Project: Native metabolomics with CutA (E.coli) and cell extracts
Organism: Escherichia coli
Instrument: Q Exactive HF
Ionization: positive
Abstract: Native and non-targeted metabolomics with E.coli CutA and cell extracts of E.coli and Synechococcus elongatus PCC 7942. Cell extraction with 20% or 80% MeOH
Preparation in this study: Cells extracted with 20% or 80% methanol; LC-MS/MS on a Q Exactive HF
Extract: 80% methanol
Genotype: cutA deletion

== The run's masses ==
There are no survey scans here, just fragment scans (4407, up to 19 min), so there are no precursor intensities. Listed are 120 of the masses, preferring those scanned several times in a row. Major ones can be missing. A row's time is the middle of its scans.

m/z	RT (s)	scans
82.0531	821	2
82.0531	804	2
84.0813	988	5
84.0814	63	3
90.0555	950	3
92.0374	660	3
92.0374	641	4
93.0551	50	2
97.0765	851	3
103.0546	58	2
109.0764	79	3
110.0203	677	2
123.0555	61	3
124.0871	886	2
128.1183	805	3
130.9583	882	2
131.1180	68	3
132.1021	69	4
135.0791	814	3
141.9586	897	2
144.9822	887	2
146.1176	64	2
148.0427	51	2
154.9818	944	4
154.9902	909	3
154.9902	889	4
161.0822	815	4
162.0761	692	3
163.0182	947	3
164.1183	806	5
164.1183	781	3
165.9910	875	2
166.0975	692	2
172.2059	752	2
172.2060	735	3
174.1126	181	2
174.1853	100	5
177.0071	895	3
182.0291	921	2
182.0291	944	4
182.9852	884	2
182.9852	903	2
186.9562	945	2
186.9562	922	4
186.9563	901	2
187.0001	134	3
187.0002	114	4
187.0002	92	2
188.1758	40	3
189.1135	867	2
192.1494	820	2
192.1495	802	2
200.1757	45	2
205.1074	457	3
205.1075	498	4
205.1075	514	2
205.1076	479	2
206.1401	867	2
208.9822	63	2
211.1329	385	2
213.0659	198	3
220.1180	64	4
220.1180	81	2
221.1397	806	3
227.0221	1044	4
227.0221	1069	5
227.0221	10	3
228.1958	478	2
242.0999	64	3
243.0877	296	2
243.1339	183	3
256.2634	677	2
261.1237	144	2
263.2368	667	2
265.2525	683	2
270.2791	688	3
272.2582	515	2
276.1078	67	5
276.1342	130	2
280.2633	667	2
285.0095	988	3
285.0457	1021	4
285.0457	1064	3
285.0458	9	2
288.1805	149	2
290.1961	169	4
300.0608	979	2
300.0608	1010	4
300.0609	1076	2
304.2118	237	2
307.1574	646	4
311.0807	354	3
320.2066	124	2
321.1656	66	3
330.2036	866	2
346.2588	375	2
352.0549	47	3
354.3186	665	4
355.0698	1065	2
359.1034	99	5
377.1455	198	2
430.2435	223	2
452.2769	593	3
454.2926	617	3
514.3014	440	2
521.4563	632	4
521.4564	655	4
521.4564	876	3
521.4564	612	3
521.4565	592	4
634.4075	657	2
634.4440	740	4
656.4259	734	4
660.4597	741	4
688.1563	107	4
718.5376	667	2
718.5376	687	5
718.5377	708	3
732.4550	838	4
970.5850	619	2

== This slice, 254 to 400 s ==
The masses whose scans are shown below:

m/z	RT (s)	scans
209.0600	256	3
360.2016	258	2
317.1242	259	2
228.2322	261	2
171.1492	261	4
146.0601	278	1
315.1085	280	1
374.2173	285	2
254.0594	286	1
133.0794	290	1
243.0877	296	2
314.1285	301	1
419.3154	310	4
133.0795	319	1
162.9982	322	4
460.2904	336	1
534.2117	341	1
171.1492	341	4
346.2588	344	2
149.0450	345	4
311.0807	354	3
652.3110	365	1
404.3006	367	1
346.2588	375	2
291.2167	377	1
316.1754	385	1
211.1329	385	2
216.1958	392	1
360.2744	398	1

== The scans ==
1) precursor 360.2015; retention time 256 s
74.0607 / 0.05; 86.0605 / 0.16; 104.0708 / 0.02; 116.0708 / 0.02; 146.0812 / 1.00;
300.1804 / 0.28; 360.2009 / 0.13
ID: The ion is C17H30NO7+. Estimated probability 0.95.
Assigned peaks:
  74.0607: C3H8NO+
  86.0605: C4H8NO+
  146.0812: C6H12NO3+
  300.1804: C15H26NO5+ (C2H4O2 lost)
  360.2009: C17H30NO7+ precursor

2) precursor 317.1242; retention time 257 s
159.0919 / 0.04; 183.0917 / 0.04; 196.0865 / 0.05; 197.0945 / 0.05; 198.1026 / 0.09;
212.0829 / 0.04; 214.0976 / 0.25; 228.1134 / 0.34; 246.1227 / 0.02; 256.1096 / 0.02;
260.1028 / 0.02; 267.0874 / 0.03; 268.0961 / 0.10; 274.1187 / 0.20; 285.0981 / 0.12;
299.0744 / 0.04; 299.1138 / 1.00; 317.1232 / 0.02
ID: C15H17N4O4+; most likely C15H16N4O4 as [M+H]+. No structure assigned. Estimated probability 0.97.
Assigned peaks:
  183.0917: C12H11N2+ (C3H6N2O4 lost)
  196.0865: C12H10N3+ (C3H7NO4 lost)
  198.1026: C12H12N3+ (C3H5NO4 lost)
  214.0976: C12H12N3O+ (C3H5NO3 lost)
  228.1134: C13H14N3O+ (C2H3NO3 lost)
  268.0961: C14H12N4O2+•
  274.1187: C14H16N3O3+ (HNCO lost)
  285.0981: C14H13N4O3+ (CH4O lost)
  299.1138: C15H15N4O3+ (H2O lost)
  317.1232: C15H17N4O4+ precursor

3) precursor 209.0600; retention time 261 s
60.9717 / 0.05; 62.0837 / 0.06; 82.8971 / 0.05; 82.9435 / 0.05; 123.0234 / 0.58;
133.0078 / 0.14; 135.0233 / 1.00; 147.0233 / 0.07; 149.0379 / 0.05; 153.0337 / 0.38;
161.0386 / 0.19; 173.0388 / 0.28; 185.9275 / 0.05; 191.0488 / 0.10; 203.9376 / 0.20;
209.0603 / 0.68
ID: Precursor loses 2 H2O to 173.0388. Tentative formulas, best first: C14H9O2+ 0.94. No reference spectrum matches.

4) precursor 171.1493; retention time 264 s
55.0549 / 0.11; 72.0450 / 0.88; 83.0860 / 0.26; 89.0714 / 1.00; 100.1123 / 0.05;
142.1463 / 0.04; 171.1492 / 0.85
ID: C9H19N2O+; most likely C9H18N2O as [M+H]+. No structure assigned. Estimated probability 0.90.
Assigned peaks:
  55.0549: C4H7+ (C5H12N2O lost)
  72.0450: C3H6NO+ (C6H13N lost)
  83.0860: C6H11+ (C3H8N2O lost)
  89.0714: C3H9N2O+ (C6H10 lost)
  100.1123: C6H14N+ (C3H5NO lost)
  171.1492: C9H19N2O+ precursor
Possible structures for C9H18N2O [M+H]+ (probability):
  0.28 3-Cyclohexyl-1,1-dimethylurea, CN(C)C(=O)NC1CCCCC1
  0.72 not listed

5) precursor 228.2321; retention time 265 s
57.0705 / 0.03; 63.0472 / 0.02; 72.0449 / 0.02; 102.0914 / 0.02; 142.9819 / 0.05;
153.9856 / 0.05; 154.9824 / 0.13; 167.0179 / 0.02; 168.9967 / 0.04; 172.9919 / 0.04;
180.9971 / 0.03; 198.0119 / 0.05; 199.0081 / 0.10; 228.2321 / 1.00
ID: Small ions: 102.0914 C5H12NO+, 72.0449 C3H6NO+, 57.0705 C4H9+. Formula: undetermined. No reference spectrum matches.

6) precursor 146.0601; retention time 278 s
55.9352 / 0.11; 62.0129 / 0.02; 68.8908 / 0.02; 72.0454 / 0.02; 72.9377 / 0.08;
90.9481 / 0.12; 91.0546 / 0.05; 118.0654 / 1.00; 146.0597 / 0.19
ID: The ion is C9H8NO+. Estimated probability 1.00.
Assigned peaks:
  91.0546: C7H7+ (C2HNO lost)
  118.0654: C8H8N+ (CO lost)
  146.0597: C9H8NO+ precursor

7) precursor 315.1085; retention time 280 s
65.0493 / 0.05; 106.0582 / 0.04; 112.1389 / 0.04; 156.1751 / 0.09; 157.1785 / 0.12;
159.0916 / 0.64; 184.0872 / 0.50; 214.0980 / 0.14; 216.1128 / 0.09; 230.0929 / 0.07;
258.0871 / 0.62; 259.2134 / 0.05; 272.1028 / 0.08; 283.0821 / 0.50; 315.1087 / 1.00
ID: C15H15N4O4+; most likely C15H14N4O4 as [M+H]+. No structure assigned. Estimated probability 0.96. Class: Pteridines and derivatives.
Assigned peaks:
  159.0916: C10H11N2+ (C5H4N2O4 lost)
  184.0872: C11H10N3+ (C4H5NO4 lost)
  214.0980: C12H12N3O+ (C3H3NO3 lost)
  216.1128: C12H14N3O+ (C3HNO3 lost)
  230.0929: C12H12N3O2+ (C3H3NO2 lost)
  258.0871: C13H12N3O3+ (C2H3NO lost)
  272.1028: C14H14N3O3+ (HNCO lost)
  315.1087: C15H15N4O4+ precursor

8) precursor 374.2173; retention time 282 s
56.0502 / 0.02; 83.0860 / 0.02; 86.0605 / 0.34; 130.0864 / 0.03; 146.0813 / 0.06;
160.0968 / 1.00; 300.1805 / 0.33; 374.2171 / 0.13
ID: Formula C18H31NO7 ([M+H]+), rings plus double bonds: 4. No structure assigned.
Assigned peaks:
  86.0605: C4H8NO+
  146.0813: C6H12NO3+
  160.0968: C7H14NO3+
  300.1805: C15H26NO5+ (C3H6O2 lost)
  374.2171: C18H32NO7+ precursor

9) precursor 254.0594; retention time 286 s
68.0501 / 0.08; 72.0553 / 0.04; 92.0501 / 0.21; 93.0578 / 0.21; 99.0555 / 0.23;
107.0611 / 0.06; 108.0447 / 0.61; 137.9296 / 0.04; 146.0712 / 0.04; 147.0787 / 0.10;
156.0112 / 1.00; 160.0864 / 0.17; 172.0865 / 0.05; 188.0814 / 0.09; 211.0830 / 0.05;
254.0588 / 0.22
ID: C10H12N3O3S+; most likely C10H11N3O3S as [M+H]+. No structure assigned. Estimated probability 1.00.
Assigned peaks:
  68.0501: C4H6N+ (C6H6N2O3S lost)
  92.0501: C6H6N+ (C4H6N2O3S lost)
  93.0578: C6H7N+•
  99.0555: C4H7N2O+ (C6H5NO2S lost)
  107.0611: C6H7N2+ (C4H5NO3S lost)
  108.0447: C6H6NO+ (C4H6N2O2S lost)
  146.0712: C8H8N3+ (C2H4O3S lost)
  156.0112: C6H6NO2S+ (C4H6N2O lost)
  160.0864: C9H10N3+ (CH2O3S lost)
  172.0865: C10H10N3+ (H2O3S lost)
  188.0814: C10H10N3O+ (H2O2S lost)
  254.0588: C10H12N3O3S+ precursor

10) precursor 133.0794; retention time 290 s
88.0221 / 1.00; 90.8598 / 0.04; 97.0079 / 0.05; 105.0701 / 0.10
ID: [M+H]+ of C5H12N2S; best candidate, uncertain: Tetramethylthiourea, CN(C)C(=S)N(C)C. Estimated probability 0.53.
Assigned peaks:
  88.0221: C3H6NS+ (C2H7N lost)
Possible structures for C5H12N2S [M+H]+ (probability):
  0.53 Tetramethylthiourea, CN(C)C(=S)N(C)C
  0.47 not listed

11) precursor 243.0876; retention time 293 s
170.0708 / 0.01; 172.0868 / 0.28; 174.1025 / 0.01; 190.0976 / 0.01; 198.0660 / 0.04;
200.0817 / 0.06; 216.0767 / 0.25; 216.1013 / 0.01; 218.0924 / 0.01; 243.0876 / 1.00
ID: lumichrome, C12H10N4O2, [M+H]+, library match (level 2). SMILES n1c2cc(C)c(C)cc2nc2nc(O)nc(O)c12.
Assigned peaks:
  172.0868: C10H10N3+ (C2HNO2 lost)
  198.0660: C11H8N3O+ (CH3NO lost)
  200.0817: C11H10N3O+ (HNCO lost)
  216.0767: C11H10N3O2+ (HCN lost)
  243.0876: C12H11N4O2+ precursor

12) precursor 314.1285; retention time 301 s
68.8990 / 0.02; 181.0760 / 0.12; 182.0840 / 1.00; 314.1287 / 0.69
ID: Ion formula probably C20H16N3O+. Estimated probability 0.90.
Assigned peaks:
  181.0760: C12H9N2+ (C8H7NO lost)
  182.0840: C12H10N2+•
  314.1287: C20H16N3O+ precursor
Possible structures for C20H15N3O [M+H]+ (probability):
  0.22 3-(9H-pyrido[3,4-b]indol-1-ylmethyl)-1,3-dihydroindol-2-one, O=C1Nc2ccccc2C1Cc1nccc2c1[nH]c1ccccc12
  0.06 O=C1c2[nH]c3c(ccc4cccnc43)c2CCN1c1ccccc1
  0.72 not listed

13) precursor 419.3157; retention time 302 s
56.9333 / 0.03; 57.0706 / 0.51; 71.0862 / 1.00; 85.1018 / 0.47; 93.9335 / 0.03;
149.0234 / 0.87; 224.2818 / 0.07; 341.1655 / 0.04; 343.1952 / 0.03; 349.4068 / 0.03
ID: Small ions: 85.1018 C6H13+, 71.0862 C5H11+. Formula: undetermined. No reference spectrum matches.

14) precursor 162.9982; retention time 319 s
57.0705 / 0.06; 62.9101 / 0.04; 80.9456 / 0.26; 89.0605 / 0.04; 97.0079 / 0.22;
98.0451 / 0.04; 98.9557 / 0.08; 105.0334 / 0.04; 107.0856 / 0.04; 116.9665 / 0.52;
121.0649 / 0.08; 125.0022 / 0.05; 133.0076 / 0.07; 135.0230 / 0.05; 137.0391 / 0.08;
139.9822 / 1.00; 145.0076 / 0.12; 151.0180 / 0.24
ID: Formula: undetermined. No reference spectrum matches.

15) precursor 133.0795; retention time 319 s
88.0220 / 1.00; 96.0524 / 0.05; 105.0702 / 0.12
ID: C5H13N2S+; most likely C5H12N2S as [M+H]+. No structure assigned. Estimated probability 0.98.
Assigned peaks:
  88.0220: C3H6NS+ (C2H7N lost)
Possible structures for C5H12N2S [M+H]+ (probability):
  0.39 Tetramethylthiourea, CN(C)C(=S)N(C)C
  0.28 N,N'-Diethylthiourea, CCNC(=S)NCC
  0.08 3-ethyl-1,1-dimethylthiourea, CCNC(=S)N(C)C
  0.25 not listed

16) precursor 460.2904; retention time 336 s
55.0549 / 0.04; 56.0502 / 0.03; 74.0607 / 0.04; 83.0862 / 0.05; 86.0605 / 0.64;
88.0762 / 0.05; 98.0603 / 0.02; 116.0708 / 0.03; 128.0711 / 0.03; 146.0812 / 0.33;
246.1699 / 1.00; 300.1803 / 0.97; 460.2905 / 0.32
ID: Ion formula probably C23H42NO8+. Estimated probability 0.58.
Assigned peaks:
  74.0607: C3H8NO+
  83.0862: C6H11+
  86.0605: C4H8NO+
  88.0762: C4H10NO+
  146.0812: C6H12NO3+
  246.1699: C12H24NO4+
  300.1803: C15H26NO5+ (C8H16O3 lost)
  460.2905: C23H42NO8+ precursor
Possible structures for C23H41NO8 [M+H]+ (probability):
  0.12 C=CC(=O)OCCCCCCOC(=O)CCN(CCO)CCC(=O)OCCCCCCO (in silico)
  0.88 not listed

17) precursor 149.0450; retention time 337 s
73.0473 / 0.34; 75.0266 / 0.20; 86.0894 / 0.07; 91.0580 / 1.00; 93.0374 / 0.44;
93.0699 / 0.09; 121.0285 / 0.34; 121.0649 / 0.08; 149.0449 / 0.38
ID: Formula: undetermined. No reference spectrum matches.

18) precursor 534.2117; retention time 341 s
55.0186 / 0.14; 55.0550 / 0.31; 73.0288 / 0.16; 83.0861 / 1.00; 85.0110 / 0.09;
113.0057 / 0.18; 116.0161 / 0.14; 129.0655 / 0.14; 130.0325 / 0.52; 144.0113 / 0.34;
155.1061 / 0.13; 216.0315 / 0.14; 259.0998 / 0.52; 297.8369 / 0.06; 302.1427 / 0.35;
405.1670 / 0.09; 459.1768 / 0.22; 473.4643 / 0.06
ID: Small ions: 83.0861 C6H11+, 73.0288 C3H5O2+. Tentative formulas, best first: C22H36N3O10S+ 0.13. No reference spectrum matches.

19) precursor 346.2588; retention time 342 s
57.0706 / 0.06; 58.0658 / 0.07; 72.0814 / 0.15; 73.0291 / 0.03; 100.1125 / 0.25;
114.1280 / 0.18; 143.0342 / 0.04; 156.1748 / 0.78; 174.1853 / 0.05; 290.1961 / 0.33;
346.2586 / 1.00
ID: The ion is C18H36NO5+. Estimated probability 0.95.
Assigned peaks:
  57.0706: C4H9+
  58.0658: C3H8N+
  72.0814: C4H10N+
  73.0291: C3H5O2+
  100.1125: C6H14N+
  114.1280: C7H16N+
  143.0342: C6H7O4+
  156.1748: C10H22N+ (C8H14O5 lost)
  174.1853: C10H24NO+ (C8H12O4 lost)
  290.1961: C14H28NO5+ (C4H8 lost)
  346.2586: C18H36NO5+ precursor

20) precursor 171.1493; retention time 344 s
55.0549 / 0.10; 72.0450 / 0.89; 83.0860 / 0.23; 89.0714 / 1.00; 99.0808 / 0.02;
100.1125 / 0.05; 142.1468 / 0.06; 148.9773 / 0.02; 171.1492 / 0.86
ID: C9H19N2O+; most likely C9H18N2O as [M+H]+. No structure assigned. Estimated probability 0.90.
Assigned peaks:
  55.0549: C4H7+ (C5H12N2O lost)
  72.0450: C3H6NO+ (C6H13N lost)
  83.0860: C6H11+ (C3H8N2O lost)
  89.0714: C3H9N2O+ (C6H10 lost)
  100.1125: C6H14N+ (C3H5NO lost)
  171.1492: C9H19N2O+ precursor
Possible structures for C9H18N2O [M+H]+ (probability):
  0.28 3-Cyclohexyl-1,1-dimethylurea, CN(C)C(=O)NC1CCCCC1
  0.72 not listed

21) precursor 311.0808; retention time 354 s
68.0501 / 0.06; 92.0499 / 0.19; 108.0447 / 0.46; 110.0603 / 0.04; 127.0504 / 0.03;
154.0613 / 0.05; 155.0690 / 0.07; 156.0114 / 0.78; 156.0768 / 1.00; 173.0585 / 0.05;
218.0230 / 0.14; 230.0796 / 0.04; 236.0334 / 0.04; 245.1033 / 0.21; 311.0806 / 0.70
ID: Neutral formula C12H14N4O4S ([M+H]+); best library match Sulfadimethoxine, SMILES n1c(NS(=O)(=O)c2ccc(N)cc2)cc(OC)nc1OC. Alternative with the same formula: Sulfadoxine (COc1ncnc(NS(=O)(=O)c2ccc(N)cc2)c1OC).
Assigned peaks:
  68.0501: C4H6N+
  92.0499: C6H6N+
  108.0447: C6H6NO+
  110.0603: C6H8NO+
  127.0504: C5H7N2O2+ (C7H8N2O2S lost)
  154.0613: C6H8N3O2+ (C6H7NO2S lost)
  156.0114: C6H6NO2S+ (C6H9N3O2 lost)
  156.0768: C6H10N3O2+ (C6H5NO2S lost)
  218.0230: C6H8N3O4S+ (C6H7N lost)
  245.1033: C12H13N4O2+ (H2O2S lost)
  311.0806: C12H15N4O4S+ precursor

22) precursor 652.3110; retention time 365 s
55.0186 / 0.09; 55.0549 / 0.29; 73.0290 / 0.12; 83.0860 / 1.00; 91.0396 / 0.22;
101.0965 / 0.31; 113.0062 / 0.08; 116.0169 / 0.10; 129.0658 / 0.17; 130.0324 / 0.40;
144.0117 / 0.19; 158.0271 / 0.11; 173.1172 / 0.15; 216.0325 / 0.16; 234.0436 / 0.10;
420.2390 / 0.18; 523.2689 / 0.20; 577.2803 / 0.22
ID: Precursor loses C2H5NO2 to 577.2803, C5H7NO3 to 523.2689. Small ions: 173.1172 C9H17O3+, 129.0658 C5H9N2O2+, 101.0965 C6H13O+, 91.0396 C3H7O3+, 83.0860 C6H11+, 73.0290 C3H5O2+, 55.0549 C4H7+. Formula: undetermined. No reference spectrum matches.

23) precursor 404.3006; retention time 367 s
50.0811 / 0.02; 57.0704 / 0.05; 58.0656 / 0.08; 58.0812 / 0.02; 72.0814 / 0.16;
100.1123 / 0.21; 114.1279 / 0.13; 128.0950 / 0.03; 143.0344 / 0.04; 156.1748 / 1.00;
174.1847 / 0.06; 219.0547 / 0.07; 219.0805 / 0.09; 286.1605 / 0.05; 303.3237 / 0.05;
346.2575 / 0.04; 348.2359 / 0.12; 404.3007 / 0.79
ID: Tentative formulas, best first: C21H42NO6+ 0.82. Assuming C21H42NO6+: fragment formulas: 174.1847 C10H24NO+, 156.1748 C10H22N+, 57.0704 C4H9+. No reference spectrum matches.

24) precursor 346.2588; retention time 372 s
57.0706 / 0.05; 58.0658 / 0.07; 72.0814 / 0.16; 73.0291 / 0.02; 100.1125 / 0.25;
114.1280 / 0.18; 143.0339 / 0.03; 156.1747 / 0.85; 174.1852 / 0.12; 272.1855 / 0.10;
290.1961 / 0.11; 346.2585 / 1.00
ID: The ion is C18H36NO5+. Estimated probability 0.95. Class: Carboxylic acids and derivatives.
Assigned peaks:
  57.0706: C4H9+
  58.0658: C3H8N+
  72.0814: C4H10N+
  100.1125: C6H14N+
  114.1280: C7H16N+
  156.1747: C10H22N+ (C8H14O5 lost)
  174.1852: C10H24NO+ (C8H12O4 lost)
  272.1855: C14H26NO4+ (C4H10O lost)
  290.1961: C14H28NO5+ (C4H8 lost)
  346.2585: C18H36NO5+ precursor

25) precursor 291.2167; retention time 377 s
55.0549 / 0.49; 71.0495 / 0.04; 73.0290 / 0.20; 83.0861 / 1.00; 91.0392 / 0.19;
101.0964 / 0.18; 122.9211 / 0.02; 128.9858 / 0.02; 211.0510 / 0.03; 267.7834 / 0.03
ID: C15H31O5+; most likely C15H30O5 as [M+H]+. No structure assigned. Estimated probability 0.97.
Assigned peaks:
  55.0549: C4H7+
  73.0290: C3H5O2+
  83.0861: C6H11+
  91.0392: C3H7O3+
  101.0964: C6H13O+ (C9H18O4 lost)

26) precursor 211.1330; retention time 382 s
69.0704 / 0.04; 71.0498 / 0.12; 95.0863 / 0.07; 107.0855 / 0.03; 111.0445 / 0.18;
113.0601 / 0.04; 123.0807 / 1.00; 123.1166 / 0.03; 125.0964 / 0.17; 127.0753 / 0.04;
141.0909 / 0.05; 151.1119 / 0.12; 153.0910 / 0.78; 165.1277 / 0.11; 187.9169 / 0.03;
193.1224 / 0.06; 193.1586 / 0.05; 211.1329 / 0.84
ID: The ion is C12H19O3+. Estimated probability 1.00.
Assigned peaks:
  69.0704: C5H9+ (C7H10O3 lost)
  71.0498: C4H7O+ (C8H12O2 lost)
  95.0863: C7H11+ (C5H8O3 lost)
  111.0445: C6H7O2+ (C6H12O lost)
  123.0807: C8H11O+ (C4H8O2 lost)
  125.0964: C8H13O+ (C4H6O2 lost)
  141.0909: C8H13O2+ (C4H6O lost)
  151.1119: C10H15O+ (C2H4O2 lost)
  153.0910: C9H13O2+ (C3H6O lost)
  165.1277: C11H17O+ (CH2O2 lost)
  193.1224: C12H17O2+ (H2O lost)
  211.1329: C12H19O3+ precursor

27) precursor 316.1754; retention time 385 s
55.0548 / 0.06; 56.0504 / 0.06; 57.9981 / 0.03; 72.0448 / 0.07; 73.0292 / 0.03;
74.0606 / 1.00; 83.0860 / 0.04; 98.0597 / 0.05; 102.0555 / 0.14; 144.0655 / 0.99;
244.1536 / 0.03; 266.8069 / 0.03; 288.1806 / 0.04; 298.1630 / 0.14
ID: The ion is C15H26NO6+. Estimated probability 0.97.
Assigned peaks:
  55.0548: C4H7+
  56.0504: C3H6N+
  72.0448: C3H6NO+
  74.0606: C3H8NO+
  83.0860: C6H11+
  98.0597: C5H8NO+
  102.0555: C4H8NO2+
  144.0655: C6H10NO3+ (C9H16O3 lost)
  288.1806: C14H26NO5+ (CO lost)

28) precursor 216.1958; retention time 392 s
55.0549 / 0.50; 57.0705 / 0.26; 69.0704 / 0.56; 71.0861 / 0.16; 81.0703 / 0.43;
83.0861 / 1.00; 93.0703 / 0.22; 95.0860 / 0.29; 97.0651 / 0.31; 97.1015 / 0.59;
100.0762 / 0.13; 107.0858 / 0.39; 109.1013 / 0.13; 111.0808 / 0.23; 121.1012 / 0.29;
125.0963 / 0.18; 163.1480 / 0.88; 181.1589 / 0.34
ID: The ion is C12H26NO2+. Estimated probability 1.00.
Assigned peaks:
  55.0549: C4H7+ (C8H19NO2 lost)
  57.0705: C4H9+ (C8H17NO2 lost)
  69.0704: C5H9+ (C7H17NO2 lost)
  71.0861: C5H11+ (C7H15NO2 lost)
  81.0703: C6H9+
  83.0861: C6H11+ (C6H15NO2 lost)
  93.0703: C7H9+
  95.0860: C7H11+
  97.0651: C6H9O+
  97.1015: C7H13+ (C5H13NO2 lost)
  100.0762: C5H10NO+ (C7H16O lost)
  107.0858: C8H11+
  109.1013: C8H13+
  111.0808: C7H11O+
  121.1012: C9H13+
  163.1480: C12H19+ (2 H2O + NH3 lost)
  181.1589: C12H21O+ (H2O + NH3 lost)

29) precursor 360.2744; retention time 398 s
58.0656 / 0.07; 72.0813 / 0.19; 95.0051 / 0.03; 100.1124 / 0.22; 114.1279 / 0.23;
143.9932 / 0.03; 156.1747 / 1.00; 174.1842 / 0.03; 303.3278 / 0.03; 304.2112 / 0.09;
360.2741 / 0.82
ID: Ion formula probably C19H38NO5+. Estimated probability 0.66.
Assigned peaks:
  58.0656: C3H8N+
  72.0813: C4H10N+
  100.1124: C6H14N+
  114.1279: C7H16N+
  156.1747: C10H22N+
  360.2741: C19H38NO5+ precursor
Possible structures for C19H37NO5 [M+H]+ (probability):
  0.25 CCCCCC(OCCCC(=O)O)C(NC(=O)OC(C)(C)C)C(C)C
  0.05 CCCCCCC(C)C(COCCCC(=O)O)NC(=O)OC(C)(C)C
  0.70 not listed

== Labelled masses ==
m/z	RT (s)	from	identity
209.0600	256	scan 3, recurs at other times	no label (perhaps background, or a peak's tail)
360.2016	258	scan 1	C17H30NO7+
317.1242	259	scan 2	probably C15H16N4O4 [M+H]+
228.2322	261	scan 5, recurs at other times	no label (perhaps background, or a peak's tail)
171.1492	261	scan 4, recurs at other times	probably C9H18N2O [M+H]+ (perhaps background, or a peak's tail)
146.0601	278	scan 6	C9H8NO+
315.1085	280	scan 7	probably C15H14N4O4 [M+H]+
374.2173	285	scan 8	probably C18H31NO7 [M+H]+
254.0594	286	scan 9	probably C10H11N3O3S [M+H]+
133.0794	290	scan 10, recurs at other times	tentatively Tetramethylthiourea, C5H12N2S [M+H]+, usually a lab contaminant (perhaps background, or a peak's tail)
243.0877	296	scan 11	putatively lumichrome, C12H10N4O2 [M+H]+
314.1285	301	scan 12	tentatively C20H16N3O+
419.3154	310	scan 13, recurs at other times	no label (perhaps background, or a peak's tail)
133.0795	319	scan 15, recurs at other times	probably C5H12N2S [M+H]+ (perhaps background, or a peak's tail)
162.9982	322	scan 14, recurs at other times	no label (perhaps background, or a peak's tail)
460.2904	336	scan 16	tentatively C23H42NO8+
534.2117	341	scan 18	no label
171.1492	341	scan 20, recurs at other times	probably C9H18N2O [M+H]+ (perhaps background, or a peak's tail)
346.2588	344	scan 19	C18H36NO5+
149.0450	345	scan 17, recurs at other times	no label (perhaps background, or a peak's tail)
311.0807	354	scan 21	putatively Sulfadimethoxine or an isomer, C12H14N4O4S [M+H]+, often an added standard
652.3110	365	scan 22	no label
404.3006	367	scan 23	no label
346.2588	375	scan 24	C18H36NO5+
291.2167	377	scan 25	probably C15H30O5 [M+H]+
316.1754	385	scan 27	C15H26NO6+
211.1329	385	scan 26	C12H19O3+
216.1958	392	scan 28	C12H26NO2+
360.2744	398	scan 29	tentatively C19H38NO5+